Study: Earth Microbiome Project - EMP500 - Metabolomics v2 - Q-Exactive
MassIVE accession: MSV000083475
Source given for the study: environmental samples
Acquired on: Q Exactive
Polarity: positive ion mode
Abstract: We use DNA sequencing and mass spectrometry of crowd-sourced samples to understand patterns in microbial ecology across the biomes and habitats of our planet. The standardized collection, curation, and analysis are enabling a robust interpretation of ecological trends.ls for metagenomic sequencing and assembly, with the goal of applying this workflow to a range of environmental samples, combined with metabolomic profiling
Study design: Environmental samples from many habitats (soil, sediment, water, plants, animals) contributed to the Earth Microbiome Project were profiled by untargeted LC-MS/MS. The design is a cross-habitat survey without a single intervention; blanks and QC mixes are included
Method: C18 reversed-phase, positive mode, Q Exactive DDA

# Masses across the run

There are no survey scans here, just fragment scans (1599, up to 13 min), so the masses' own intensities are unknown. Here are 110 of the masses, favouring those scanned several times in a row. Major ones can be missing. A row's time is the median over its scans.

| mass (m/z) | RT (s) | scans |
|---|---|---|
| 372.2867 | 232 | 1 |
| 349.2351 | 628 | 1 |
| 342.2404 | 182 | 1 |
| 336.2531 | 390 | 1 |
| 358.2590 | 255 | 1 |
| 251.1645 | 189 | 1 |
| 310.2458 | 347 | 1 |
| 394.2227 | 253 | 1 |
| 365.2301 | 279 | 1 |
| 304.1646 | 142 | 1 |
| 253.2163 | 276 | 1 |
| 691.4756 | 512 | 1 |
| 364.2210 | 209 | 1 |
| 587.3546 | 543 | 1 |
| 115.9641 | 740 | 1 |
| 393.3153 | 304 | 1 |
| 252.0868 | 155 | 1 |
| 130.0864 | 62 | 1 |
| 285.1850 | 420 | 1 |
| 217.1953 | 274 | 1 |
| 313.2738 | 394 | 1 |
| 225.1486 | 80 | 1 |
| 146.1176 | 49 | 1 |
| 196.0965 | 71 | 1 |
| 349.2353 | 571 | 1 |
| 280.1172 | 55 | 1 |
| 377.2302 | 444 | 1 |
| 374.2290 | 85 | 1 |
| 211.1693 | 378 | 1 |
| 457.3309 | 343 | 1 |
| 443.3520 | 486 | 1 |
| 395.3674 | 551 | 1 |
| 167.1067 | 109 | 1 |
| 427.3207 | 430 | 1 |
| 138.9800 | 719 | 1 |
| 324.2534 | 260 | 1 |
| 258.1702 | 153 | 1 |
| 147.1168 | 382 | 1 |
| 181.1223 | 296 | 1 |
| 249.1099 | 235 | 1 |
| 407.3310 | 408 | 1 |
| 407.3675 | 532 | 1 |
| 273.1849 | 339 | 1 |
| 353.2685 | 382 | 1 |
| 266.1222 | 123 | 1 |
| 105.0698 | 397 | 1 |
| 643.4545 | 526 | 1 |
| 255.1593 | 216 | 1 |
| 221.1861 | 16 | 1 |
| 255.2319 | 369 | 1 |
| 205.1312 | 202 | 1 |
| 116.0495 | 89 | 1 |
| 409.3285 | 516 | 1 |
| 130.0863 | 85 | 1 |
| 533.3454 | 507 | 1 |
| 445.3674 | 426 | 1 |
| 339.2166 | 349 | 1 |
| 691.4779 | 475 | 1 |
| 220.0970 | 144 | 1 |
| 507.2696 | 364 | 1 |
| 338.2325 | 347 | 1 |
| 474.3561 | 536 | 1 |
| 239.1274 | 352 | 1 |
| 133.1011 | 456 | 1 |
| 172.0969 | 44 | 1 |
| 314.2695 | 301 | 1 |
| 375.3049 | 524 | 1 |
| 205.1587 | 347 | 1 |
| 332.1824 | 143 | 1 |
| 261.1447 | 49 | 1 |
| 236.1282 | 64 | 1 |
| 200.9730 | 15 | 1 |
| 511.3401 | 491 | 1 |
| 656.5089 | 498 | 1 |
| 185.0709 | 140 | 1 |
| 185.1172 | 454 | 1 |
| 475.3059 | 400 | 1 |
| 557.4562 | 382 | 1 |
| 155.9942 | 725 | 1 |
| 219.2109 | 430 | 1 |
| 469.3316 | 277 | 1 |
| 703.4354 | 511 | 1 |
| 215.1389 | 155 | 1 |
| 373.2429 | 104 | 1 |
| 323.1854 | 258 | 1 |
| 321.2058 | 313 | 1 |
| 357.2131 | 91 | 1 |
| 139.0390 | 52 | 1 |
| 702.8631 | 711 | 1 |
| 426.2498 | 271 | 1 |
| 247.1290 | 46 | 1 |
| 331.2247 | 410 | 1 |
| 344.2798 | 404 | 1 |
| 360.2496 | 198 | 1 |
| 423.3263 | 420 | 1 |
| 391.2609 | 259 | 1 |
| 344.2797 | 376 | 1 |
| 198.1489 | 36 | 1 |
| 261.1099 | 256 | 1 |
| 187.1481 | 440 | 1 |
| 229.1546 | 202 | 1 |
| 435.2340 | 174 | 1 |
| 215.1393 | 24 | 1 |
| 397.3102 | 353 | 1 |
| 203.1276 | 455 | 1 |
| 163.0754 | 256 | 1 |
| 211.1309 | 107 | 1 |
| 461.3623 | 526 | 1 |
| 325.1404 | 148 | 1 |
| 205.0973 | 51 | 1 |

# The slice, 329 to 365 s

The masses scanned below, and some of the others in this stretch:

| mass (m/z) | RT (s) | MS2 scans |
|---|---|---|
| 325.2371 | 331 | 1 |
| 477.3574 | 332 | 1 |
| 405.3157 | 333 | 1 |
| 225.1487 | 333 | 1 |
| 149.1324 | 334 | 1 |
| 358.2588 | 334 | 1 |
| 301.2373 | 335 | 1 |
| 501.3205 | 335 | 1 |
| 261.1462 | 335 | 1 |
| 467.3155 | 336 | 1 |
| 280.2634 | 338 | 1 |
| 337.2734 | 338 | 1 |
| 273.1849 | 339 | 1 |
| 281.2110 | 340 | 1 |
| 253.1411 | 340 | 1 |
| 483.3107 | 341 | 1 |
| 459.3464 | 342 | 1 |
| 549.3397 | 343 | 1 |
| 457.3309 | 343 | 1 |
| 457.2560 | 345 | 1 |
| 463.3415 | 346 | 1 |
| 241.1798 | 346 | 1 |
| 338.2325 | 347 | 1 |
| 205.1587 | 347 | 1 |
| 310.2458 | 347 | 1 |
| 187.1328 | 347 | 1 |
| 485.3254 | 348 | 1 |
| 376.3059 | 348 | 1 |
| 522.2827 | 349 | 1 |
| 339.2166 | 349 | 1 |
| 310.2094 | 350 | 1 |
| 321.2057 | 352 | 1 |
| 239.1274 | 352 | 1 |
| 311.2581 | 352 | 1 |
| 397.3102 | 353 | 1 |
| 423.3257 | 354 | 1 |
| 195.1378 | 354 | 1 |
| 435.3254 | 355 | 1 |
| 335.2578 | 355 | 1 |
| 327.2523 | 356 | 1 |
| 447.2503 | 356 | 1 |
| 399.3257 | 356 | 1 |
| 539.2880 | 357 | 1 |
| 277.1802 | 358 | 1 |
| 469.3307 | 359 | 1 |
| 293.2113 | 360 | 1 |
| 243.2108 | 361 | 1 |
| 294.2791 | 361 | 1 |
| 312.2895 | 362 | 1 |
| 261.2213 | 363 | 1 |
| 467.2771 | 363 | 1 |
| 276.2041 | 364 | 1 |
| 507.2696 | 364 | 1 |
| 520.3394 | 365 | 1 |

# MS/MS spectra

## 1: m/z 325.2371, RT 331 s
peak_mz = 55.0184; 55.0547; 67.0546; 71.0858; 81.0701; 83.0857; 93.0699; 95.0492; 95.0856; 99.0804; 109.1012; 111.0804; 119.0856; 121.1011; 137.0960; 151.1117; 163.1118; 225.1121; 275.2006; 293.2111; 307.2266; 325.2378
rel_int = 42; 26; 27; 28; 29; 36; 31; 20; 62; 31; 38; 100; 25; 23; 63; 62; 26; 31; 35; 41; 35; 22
Tentatively the lipid FA 18:3;O2 methyl ester (C19H32O4, [M+H]+).
Peaks:
325.2378 C19H33O4+ (precursor)
307.2266 C19H31O3+ (loss of H2O)
293.2111 C18H29O3+ (loss of CH4O)
275.2006 C18H27O2+
225.1121 C12H17O4+
163.1118 C11H15O+
151.1117 C10H15O+
137.0960 C9H13O+
119.0856 C9H11+
111.0804 C7H11O+
109.1012 C8H13+
99.0804 C6H11O+
95.0856 C7H11+
95.0492 C6H7O+
93.0699 C7H9+
83.0857 C6H11+
81.0701 C6H9+
71.0858 C5H11+
67.0546 C5H7+
55.0547 C4H7+
55.0184 C3H3O+

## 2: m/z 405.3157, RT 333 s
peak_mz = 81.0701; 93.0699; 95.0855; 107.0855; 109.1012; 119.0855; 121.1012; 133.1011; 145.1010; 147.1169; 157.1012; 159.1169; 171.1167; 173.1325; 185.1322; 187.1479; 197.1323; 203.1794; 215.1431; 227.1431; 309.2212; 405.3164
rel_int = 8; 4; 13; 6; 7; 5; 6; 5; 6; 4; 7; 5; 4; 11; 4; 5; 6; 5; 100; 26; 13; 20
Tentative composition C29H41O+.
Peaks:
405.3164 C29H41O+ (precursor)
309.2212 C22H29O+ (loss of C7H12)
227.1431 C16H19O+
215.1431 C15H19O+
203.1794 C15H23+
197.1323 C15H17+
187.1479 C14H19+
185.1322 C14H17+
173.1325 C13H17+
171.1167 C13H15+
159.1169 C12H15+
157.1012 C12H13+
119.0855 C9H11+
109.1012 C8H13+
107.0855 C8H11+
95.0855 C7H11+
93.0699 C7H9+
81.0701 C6H9+

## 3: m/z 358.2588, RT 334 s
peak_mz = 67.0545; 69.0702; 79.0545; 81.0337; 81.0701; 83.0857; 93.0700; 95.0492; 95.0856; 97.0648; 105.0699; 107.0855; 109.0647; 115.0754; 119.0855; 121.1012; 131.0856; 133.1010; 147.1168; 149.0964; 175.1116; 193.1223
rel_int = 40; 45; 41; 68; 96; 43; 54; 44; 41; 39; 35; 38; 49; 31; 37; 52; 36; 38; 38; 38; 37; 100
Ion formula C19H36NO5+; adduct and structure open.
Peaks:
193.1223 C12H17O2+
175.1116 C12H15O+
149.0964 C10H13O+
119.0855 C9H11+
115.0754 C6H11O2+
109.0647 C7H9O+
107.0855 C8H11+
105.0699 C8H9+
97.0648 C6H9O+
95.0856 C7H11+
95.0492 C6H7O+
93.0700 C7H9+
83.0857 C6H11+
81.0701 C6H9+
81.0337 C5H5O+
79.0545 C6H7+
69.0702 C5H9+
67.0545 C5H7+

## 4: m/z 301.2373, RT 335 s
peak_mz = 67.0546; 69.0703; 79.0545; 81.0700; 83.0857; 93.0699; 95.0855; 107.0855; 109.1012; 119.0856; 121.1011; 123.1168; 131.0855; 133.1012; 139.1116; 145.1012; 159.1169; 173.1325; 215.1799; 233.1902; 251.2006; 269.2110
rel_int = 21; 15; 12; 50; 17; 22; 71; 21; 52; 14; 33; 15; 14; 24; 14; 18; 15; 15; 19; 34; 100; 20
Likely formula C17H32O4 ([M+H]+, ion C17H33O4+). Likely class: Fatty Acyls.
Peaks:
269.2110 C16H29O3+ (loss of CH4O)
251.2006 C16H27O2+
233.1902 C16H25O+
215.1799 C16H23+
159.1169 C12H15+
139.1116 C9H15O+
123.1168 C9H15+
119.0856 C9H11+
109.1012 C8H13+
107.0855 C8H11+
95.0855 C7H11+
93.0699 C7H9+
83.0857 C6H11+
81.0700 C6H9+
79.0545 C6H7+
69.0703 C5H9+
67.0546 C5H7+
Ranked candidates for C17H32O4 [M+H]+:
methyl 16-hydroxy-9-oxohexadecanoate, COC(=O)CCCCCCCC(=O)CCCCCCCO (49%)
methyl 16-hydroxy-8-oxohexadecanoate, COC(=O)CCCCCCC(=O)CCCCCCCCO (5%)
not listed (46%)

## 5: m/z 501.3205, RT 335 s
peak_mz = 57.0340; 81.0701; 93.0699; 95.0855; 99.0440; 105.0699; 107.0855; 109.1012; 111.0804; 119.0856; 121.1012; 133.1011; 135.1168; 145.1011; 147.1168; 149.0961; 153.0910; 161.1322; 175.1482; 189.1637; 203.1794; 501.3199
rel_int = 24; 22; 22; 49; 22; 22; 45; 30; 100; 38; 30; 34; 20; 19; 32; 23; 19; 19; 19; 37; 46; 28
Likely formula C30H44O6 ([M+H]+, ion C30H45O6+). A better scan would help confirm this.
Peaks:
501.3199 C30H45O6+ (precursor)
203.1794 C15H23+
189.1637 C14H21+
175.1482 C13H19+
161.1322 C12H17+
153.0910 C9H13O2+
149.0961 C10H13O+
119.0856 C9H11+
111.0804 C7H11O+
109.1012 C8H13+
107.0855 C8H11+
105.0699 C8H9+
99.0440 C5H7O2+
95.0855 C7H11+
93.0699 C7H9+
81.0701 C6H9+
57.0340 C3H5O+
Ranked candidates for C30H44O6 [M+H]+:
C=C1C(C(C)CCC=C(C)C(=O)O)CCC2C3=C(CC12)C(C)(CC(=O)O)C(C(C)(C)C(=O)O)CC3C (6%)
3,19-Dihydroxy-6,23-dioxo-12-ursen-28-oic acid, CC1CCC2(C(=O)O)CCC3(C)C(=CCC4C5(C)CCC(O)C(C)(C=O)C5C(=O)CC43C)C2C1(C)O (5%)
C=C1C(C(C)CCC=C(C)C(=O)O)CCC2(C)C3=C(CC12)C(C)(CC(=O)O)C(C(C)(C)C(=O)O)CC3 (3%)
not listed (86%)

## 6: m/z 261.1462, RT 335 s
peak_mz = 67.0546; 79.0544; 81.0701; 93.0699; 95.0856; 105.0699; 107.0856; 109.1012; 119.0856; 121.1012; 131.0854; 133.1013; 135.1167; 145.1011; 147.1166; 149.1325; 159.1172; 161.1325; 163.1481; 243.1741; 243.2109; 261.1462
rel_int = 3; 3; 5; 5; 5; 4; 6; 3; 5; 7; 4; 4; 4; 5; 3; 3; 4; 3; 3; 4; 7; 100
Tentative composition C14H22NaO3+.
Peaks:
261.1462 C14H22NaO3+ (precursor)
163.1481 C12H19+ (loss of C2H3NaO3)
161.1325 C12H17+
159.1172 C12H15+
149.1325 C11H17+
119.0856 C9H11+
109.1012 C8H13+
107.0856 C8H11+
105.0699 C8H9+
95.0856 C7H11+
93.0699 C7H9+
81.0701 C6H9+
79.0544 C6H7+
67.0546 C5H7+

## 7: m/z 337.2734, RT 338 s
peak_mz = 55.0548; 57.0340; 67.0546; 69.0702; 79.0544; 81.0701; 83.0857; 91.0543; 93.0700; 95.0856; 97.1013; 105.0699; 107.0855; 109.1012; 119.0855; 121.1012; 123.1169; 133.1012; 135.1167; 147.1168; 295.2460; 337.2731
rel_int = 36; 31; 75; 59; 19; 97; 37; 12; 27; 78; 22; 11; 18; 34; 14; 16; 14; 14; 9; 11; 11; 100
Probably MG 18:2, C21H38O4, as [M+H-H2O]+.
Peaks:
337.2731 C21H37O3+ (precursor)
123.1169 C9H15+
119.0855 C9H11+
109.1012 C8H13+
107.0855 C8H11+
105.0699 C8H9+
97.1013 C7H13+
95.0856 C7H11+
93.0700 C7H9+
91.0543 C7H7+
83.0857 C6H11+
81.0701 C6H9+
79.0544 C6H7+
69.0702 C5H9+
67.0546 C5H7+
57.0340 C3H5O+
55.0548 C4H7+

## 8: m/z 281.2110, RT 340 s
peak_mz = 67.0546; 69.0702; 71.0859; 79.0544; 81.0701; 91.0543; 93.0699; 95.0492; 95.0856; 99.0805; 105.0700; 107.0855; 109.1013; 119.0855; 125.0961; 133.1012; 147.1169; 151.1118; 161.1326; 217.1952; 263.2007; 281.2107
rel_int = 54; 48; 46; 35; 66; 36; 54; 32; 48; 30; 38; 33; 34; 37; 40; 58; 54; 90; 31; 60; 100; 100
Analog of FA 18:3;O; mass difference -14.0157, -CH2. Ion C17H29O3+, neutral C17H28O3. Likely change: one CH2 fewer (demethylated form or lower homolog). Treat the relationship as a lead only.
Peaks:
281.2107 C17H29O3+ (precursor)
263.2007 C17H27O2+ (loss of H2O)
161.1326 C12H17+
151.1118 C10H15O+
125.0961 C8H13O+
119.0855 C9H11+
109.1013 C8H13+
107.0855 C8H11+
105.0700 C8H9+
99.0805 C6H11O+
95.0856 C7H11+
95.0492 C6H7O+
93.0699 C7H9+
91.0543 C7H7+
81.0701 C6H9+
79.0544 C6H7+
71.0859 C5H11+
69.0702 C5H9+
67.0546 C5H7+

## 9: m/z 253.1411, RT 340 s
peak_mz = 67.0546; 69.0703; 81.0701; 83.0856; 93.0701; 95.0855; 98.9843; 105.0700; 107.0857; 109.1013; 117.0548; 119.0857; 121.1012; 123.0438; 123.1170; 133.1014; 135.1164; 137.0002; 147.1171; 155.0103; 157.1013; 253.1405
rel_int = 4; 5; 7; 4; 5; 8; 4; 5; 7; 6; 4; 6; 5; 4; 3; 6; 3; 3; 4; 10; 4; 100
Tentative composition C12H22NaO4+. A better scan would help confirm this.
Peaks:
253.1405 C12H22NaO4+ (precursor)
157.1013 C12H13+
123.1170 C9H15+
123.0438 C7H7O2+
119.0857 C9H11+
117.0548 C5H9O3+
109.1013 C8H13+
107.0857 C8H11+
105.0700 C8H9+
95.0855 C7H11+
93.0701 C7H9+
83.0856 C6H11+
81.0701 C6H9+
69.0703 C5H9+
67.0546 C5H7+
Ranked candidates for C12H22O4 [M+Na]+:
Dodecanedioic acid, O=C(O)CCCCCCCCCCC(=O)O (21%)
not listed (79%)

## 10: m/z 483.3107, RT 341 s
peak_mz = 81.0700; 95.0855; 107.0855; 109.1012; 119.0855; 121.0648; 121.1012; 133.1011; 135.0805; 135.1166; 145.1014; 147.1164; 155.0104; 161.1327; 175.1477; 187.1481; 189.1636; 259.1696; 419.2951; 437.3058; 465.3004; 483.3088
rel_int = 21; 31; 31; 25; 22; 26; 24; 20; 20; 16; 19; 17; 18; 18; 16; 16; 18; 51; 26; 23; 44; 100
Ion formula C30H43O5+; adduct and structure open. A better scan would help confirm this.
Peaks:
483.3088 C30H43O5+ (precursor)
465.3004 C30H41O4+ (loss of H2O)
437.3058 C29H41O3+ (loss of CH2O2)
419.2951 C29H39O2+ (loss of CH2O2 + H2O)
259.1696 C17H23O2+
189.1636 C14H21+
187.1481 C14H19+
175.1477 C13H19+
161.1327 C12H17+
135.0805 C9H11O+
121.0648 C8H9O+
119.0855 C9H11+
109.1012 C8H13+
107.0855 C8H11+
95.0855 C7H11+
81.0700 C6H9+

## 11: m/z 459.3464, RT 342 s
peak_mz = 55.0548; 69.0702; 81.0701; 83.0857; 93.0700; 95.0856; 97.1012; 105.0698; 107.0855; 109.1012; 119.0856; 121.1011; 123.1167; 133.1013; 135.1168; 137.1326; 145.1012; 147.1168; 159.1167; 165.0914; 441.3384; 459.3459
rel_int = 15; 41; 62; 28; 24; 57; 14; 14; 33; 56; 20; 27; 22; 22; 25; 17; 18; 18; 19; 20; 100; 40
Ion formula C29H47O4+; adduct and structure open.
Peaks:
459.3459 C29H47O4+ (precursor)
165.0914 C10H13O2+
159.1167 C12H15+
137.1326 C10H17+
123.1167 C9H15+
119.0856 C9H11+
109.1012 C8H13+
107.0855 C8H11+
105.0698 C8H9+
97.1012 C7H13+
95.0856 C7H11+
93.0700 C7H9+
83.0857 C6H11+
81.0701 C6H9+
69.0702 C5H9+
55.0548 C4H7+

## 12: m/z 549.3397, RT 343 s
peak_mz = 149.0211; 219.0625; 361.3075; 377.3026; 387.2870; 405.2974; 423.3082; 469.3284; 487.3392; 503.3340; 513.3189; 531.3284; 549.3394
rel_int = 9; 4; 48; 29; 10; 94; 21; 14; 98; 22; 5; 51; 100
Likely formula C29H50O8 ([M+Na]+, ion C29H50NaO8+).
Peaks:
549.3394 C29H50NaO8+ (precursor)
531.3284 C29H48NaO7+ (loss of H2O)
503.3340 C28H48NaO6+ (loss of CH2O2)
487.3392 C28H48NaO5+ (loss of CH2O3)
469.3284 C28H46NaO4+ (loss of CH4O4)
423.3082 C23H44NaO5+
405.2974 C23H42NaO4+
387.2870 C23H40NaO3+
377.3026 C22H42NaO3+
361.3075 C22H42NaO2+
219.0625 C10H12NaO4+
149.0211 C6H6NaO3+

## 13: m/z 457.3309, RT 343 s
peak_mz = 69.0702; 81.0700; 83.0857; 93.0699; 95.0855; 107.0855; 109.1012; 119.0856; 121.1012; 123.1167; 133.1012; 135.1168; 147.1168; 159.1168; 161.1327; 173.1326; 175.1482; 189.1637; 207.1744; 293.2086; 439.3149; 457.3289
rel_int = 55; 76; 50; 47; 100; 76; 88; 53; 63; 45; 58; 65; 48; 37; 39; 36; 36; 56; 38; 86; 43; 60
Ion formula C29H45O4+; adduct and structure open. A better scan would help confirm this.
Peaks:
457.3289 C29H45O4+ (precursor)
207.1744 C14H23O+
189.1637 C14H21+
175.1482 C13H19+
173.1326 C13H17+
161.1327 C12H17+
159.1168 C12H15+
123.1167 C9H15+
119.0856 C9H11+
109.1012 C8H13+
107.0855 C8H11+
95.0855 C7H11+
93.0699 C7H9+
83.0857 C6H11+
81.0700 C6H9+
69.0702 C5H9+
Ranked candidates for C29H44O4 [M+H]+:
C=C(CCC(C)C1CCC2C3=C(C(=O)C(O)C21C)C1(C)CCC(O)C(C)C1CC3=O)C(C)C (5%)
CC(=O)C1CCC2(C)C(C(=O)C=C3C4C(C)C(C)CCC4(C)CCC32C)C1(C)CCC(=O)O (4%)
CC(C)=CCCC1=C2C(CC3(C)C2CC(O)C2C4(C)CCC(O)C(C)C4CCC23C)OC1=O (3%)
not listed (88%)

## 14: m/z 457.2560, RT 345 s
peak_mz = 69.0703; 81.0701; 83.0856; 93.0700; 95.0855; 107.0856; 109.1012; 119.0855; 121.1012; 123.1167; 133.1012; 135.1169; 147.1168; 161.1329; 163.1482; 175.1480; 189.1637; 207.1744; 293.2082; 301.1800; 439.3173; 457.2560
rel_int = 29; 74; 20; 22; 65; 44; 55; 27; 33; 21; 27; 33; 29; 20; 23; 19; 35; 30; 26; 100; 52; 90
Likely formula C25H38O6 ([M+Na]+, ion C25H38NaO6+). A better scan would help confirm this.
Peaks:
457.2560 C25H38NaO6+ (precursor)
301.1800 C19H25O3+
293.2082 C16H30NaO3+
207.1744 C14H23O+
189.1637 C14H21+
175.1480 C13H19+
163.1482 C12H19+
161.1329 C12H17+
123.1167 C9H15+
119.0855 C9H11+
109.1012 C8H13+
107.0856 C8H11+
95.0855 C7H11+
93.0700 C7H9+
83.0856 C6H11+
81.0701 C6H9+
69.0703 C5H9+

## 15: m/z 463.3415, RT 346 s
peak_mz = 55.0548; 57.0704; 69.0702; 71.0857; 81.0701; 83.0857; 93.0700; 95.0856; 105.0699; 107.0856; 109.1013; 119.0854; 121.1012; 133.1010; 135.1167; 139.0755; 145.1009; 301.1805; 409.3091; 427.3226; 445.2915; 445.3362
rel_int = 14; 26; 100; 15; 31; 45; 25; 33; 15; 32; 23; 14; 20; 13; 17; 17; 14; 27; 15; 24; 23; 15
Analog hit: Ergosterol peroxide | CC(C)C(C)C=CC(C)C1CCC2C1(C)CCC1C23C=CC2(CC(O)CCC12C)OO3 | [M+H]+ | delta +34.0055 | +H2O2. That gives C28H46O5 ([M+H]+). The scaffold is a hypothesis.
Peaks:
139.0755 C8H11O2+
119.0854 C9H11+
109.1013 C8H13+
107.0856 C8H11+
105.0699 C8H9+
95.0856 C7H11+
93.0700 C7H9+
83.0857 C6H11+
81.0701 C6H9+
69.0702 C5H9+
57.0704 C4H9+
55.0548 C4H7+

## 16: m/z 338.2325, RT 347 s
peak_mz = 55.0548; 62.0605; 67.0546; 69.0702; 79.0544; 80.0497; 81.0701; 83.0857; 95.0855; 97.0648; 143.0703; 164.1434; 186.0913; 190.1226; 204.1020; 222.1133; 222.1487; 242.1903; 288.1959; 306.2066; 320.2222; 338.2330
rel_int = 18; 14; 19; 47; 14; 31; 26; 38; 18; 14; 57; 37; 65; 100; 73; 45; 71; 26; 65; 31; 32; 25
Likely formula C19H31NO4 ([M+H]+, ion C19H32NO4+).
Peaks:
338.2330 C19H32NO4+ (precursor)
320.2222 C19H30NO3+ (loss of H2O)
306.2066 C18H28NO3+ (loss of CH4O)
288.1959 C18H26NO2+
242.1903 C17H24N+
222.1487 C13H20NO2+
222.1133 C12H16NO3+
190.1226 C12H16NO+
164.1434 C11H18N+
143.0703 C7H11O3+
97.0648 C6H9O+
95.0855 C7H11+
83.0857 C6H11+
81.0701 C6H9+
80.0497 C5H6N+
79.0544 C6H7+
69.0702 C5H9+
67.0546 C5H7+
62.0605 C2H8NO+
55.0548 C4H7+
Ranked candidates for C19H31NO4 [M+H]+:
CCCCCC(O)C=Cc1ocnc1CCCCCCC(=O)OC (18%)
not listed (82%)

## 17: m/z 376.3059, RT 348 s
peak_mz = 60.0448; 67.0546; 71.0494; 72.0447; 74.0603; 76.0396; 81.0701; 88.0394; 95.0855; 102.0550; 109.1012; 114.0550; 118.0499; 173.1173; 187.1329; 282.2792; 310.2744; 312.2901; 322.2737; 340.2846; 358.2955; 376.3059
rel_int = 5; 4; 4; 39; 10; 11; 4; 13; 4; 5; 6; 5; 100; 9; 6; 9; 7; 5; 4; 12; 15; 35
Ion formula C20H42NO5+; adduct and structure open. Likely class: Carboxylic acids and derivatives.
Peaks:
376.3059 C20H42NO5+ (precursor)
358.2955 C20H40NO4+ (loss of H2O)
340.2846 C20H38NO3+ (loss of 2 H2O)
322.2737 C20H36NO2+ (loss of 3 H2O)
312.2901 C19H38NO2+ (loss of CH2O2 + H2O)
310.2744 C19H36NO2+
282.2792 C18H36NO+ (loss of C2H6O4)
187.1329 C10H19O3+
173.1173 C9H17O3+
118.0499 C4H8NO3+
114.0550 C5H8NO2+
109.1012 C8H13+
102.0550 C4H8NO2+
95.0855 C7H11+
88.0394 C3H6NO2+
81.0701 C6H9+
76.0396 C2H6NO2+
74.0603 C3H8NO+
72.0447 C3H6NO+
60.0448 C2H6NO+

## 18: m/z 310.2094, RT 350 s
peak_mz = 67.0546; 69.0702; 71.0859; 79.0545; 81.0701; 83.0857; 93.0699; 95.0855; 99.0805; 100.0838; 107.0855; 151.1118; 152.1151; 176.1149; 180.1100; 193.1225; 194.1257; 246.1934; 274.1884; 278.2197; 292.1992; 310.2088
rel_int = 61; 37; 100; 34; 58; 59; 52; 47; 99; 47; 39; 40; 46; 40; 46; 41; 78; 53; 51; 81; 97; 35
Ion formula C18H29O4+; adduct and structure open. The selected precursor is its M+1 isotope peak.

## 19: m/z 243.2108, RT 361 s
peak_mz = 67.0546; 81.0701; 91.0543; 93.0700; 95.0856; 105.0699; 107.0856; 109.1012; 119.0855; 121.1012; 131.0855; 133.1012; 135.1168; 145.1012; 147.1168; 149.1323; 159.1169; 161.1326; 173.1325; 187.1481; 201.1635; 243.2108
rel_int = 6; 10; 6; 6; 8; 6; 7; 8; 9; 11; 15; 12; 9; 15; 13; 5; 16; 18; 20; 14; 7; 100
Ion formula C18H27+; adduct and structure open.
Peaks:
243.2108 C18H27+ (precursor)
201.1635 C15H21+ (loss of C3H6)
187.1481 C14H19+ (loss of C4H8)
173.1325 C13H17+ (loss of C5H10)
161.1326 C12H17+ (loss of C6H10)
159.1169 C12H15+ (loss of C6H12)
149.1323 C11H17+ (loss of C7H10)
119.0855 C9H11+
109.1012 C8H13+
107.0856 C8H11+
105.0699 C8H9+
95.0856 C7H11+
93.0700 C7H9+
91.0543 C7H7+
81.0701 C6H9+
67.0546 C5H7+

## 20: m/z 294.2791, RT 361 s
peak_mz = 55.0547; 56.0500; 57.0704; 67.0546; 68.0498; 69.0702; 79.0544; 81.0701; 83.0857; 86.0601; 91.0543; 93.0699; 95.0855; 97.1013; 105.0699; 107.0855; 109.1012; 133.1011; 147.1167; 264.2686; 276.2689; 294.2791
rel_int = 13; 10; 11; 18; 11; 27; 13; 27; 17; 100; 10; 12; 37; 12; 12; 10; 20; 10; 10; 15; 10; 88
Ion formula C19H36NO+; adduct and structure open.
Peaks:
294.2791 C19H36NO+ (precursor)
276.2689 C19H34N+ (loss of H2O)
264.2686 C18H34N+ (loss of CH2O)
109.1012 C8H13+
107.0855 C8H11+
105.0699 C8H9+
97.1013 C7H13+
95.0855 C7H11+
93.0699 C7H9+
91.0543 C7H7+
86.0601 C4H8NO+
83.0857 C6H11+
81.0701 C6H9+
79.0544 C6H7+
69.0702 C5H9+
68.0498 C4H6N+
67.0546 C5H7+
57.0704 C4H9+
56.0500 C3H6N+
55.0547 C4H7+

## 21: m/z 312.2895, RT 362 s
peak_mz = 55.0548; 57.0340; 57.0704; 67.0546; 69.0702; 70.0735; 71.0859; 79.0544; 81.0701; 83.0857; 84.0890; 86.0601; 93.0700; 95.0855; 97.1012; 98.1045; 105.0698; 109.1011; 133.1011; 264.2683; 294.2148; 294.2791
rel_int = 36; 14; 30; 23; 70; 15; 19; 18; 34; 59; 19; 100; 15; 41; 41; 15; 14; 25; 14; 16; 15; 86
Tentatively the lipid SPB 19:2;O2 (C19H37NO2, [M+H]+).
Peaks:
294.2791 C19H36NO+ (loss of H2O)
264.2683 C18H34N+ (loss of CH4O2)
109.1011 C8H13+
105.0698 C8H9+
97.1012 C7H13+
95.0855 C7H11+
93.0700 C7H9+
86.0601 C4H8NO+
83.0857 C6H11+
81.0701 C6H9+
79.0544 C6H7+
71.0859 C5H11+
69.0702 C5H9+
67.0546 C5H7+
57.0704 C4H9+
57.0340 C3H5O+
55.0548 C4H7+

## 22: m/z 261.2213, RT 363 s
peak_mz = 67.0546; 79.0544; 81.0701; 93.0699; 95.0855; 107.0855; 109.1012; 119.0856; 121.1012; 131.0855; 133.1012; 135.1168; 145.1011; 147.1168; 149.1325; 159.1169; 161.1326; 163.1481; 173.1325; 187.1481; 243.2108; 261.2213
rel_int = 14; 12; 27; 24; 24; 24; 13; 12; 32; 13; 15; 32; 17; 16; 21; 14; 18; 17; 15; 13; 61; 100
Ion formula C18H29O+; adduct and structure open. Likely class: Fatty Acyls.
Peaks:
261.2213 C18H29O+ (precursor)
243.2108 C18H27+ (loss of H2O)
187.1481 C14H19+ (loss of C4H10O)
173.1325 C13H17+ (loss of C5H12O)
163.1481 C12H19+ (loss of C6H10O)
161.1326 C12H17+
159.1169 C12H15+
149.1325 C11H17+
119.0856 C9H11+
109.1012 C8H13+
107.0855 C8H11+
95.0855 C7H11+
93.0699 C7H9+
81.0701 C6H9+
79.0544 C6H7+
67.0546 C5H7+

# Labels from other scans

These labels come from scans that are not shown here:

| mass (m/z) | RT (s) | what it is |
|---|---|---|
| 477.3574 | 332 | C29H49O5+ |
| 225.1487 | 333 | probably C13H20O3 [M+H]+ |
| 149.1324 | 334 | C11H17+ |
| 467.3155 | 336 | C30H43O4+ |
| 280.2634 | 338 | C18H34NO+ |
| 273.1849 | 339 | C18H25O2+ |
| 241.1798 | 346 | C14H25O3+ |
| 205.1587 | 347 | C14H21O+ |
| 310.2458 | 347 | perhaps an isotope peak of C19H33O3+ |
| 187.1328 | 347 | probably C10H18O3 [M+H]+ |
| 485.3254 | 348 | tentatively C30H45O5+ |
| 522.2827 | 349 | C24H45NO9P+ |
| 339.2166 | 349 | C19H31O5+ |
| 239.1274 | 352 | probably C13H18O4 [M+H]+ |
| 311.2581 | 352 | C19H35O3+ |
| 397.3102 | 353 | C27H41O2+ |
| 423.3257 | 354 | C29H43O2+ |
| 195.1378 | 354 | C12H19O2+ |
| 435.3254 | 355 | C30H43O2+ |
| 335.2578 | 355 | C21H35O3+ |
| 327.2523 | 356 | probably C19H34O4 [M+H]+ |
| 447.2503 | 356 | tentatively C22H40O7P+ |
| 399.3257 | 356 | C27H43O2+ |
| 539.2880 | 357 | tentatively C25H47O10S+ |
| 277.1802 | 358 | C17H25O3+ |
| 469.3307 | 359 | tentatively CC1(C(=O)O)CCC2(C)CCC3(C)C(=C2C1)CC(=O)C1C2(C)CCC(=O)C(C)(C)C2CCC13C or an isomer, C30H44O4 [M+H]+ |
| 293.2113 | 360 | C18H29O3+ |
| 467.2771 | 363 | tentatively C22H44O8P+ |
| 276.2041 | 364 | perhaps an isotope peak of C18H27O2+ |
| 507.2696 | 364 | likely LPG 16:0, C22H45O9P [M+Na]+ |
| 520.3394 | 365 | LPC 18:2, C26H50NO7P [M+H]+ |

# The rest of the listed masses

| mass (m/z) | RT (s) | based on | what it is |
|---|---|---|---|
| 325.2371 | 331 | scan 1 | tentatively FA 18:3;O2 methyl ester, C19H32O4 [M+H]+ |
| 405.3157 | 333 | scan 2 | tentatively C29H41O+ |
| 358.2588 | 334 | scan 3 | C19H36NO5+ |
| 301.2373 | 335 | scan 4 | probably C17H32O4 [M+H]+ |
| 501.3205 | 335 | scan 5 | probably C30H44O6 [M+H]+ |
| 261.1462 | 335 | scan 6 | tentatively C14H22NaO3+ |
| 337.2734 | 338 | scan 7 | likely MG 18:2, C21H38O4 [M+H-H2O]+ |
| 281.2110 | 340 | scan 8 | C17H29O3+ |
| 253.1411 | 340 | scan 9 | tentatively C12H22NaO4+ |
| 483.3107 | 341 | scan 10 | probably C30H43O5+ |
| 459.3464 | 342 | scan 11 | C29H47O4+ |
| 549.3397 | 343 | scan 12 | probably C29H50O8 [M+Na]+ |
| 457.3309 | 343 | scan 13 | probably C29H45O4+ |
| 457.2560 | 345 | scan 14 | probably C25H38O6 [M+Na]+ |
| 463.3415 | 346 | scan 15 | probably C28H46O5 [M+H]+ |
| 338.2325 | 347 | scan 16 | probably C19H31NO4 [M+H]+ |
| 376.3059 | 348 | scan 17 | C20H42NO5+ |
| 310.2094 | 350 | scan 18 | perhaps an isotope peak of C18H29O4+ |
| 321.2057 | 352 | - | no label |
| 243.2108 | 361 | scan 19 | C18H27+ |
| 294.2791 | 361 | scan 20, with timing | probably [M+H-H2O]+ of the molecule that gives 312.2895 (tentatively SPB 19:2;O2) |
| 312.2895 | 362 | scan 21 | tentatively SPB 19:2;O2, C19H37NO2 [M+H]+ |
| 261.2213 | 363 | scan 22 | C18H29O+ |

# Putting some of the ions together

- At 362 s, 2 masses probably come from one molecule, tentatively SPB 19:2;O2 (C19H37NO2): 312.2895 [M+H]+ and 294.2791 [M+H-H2O]+.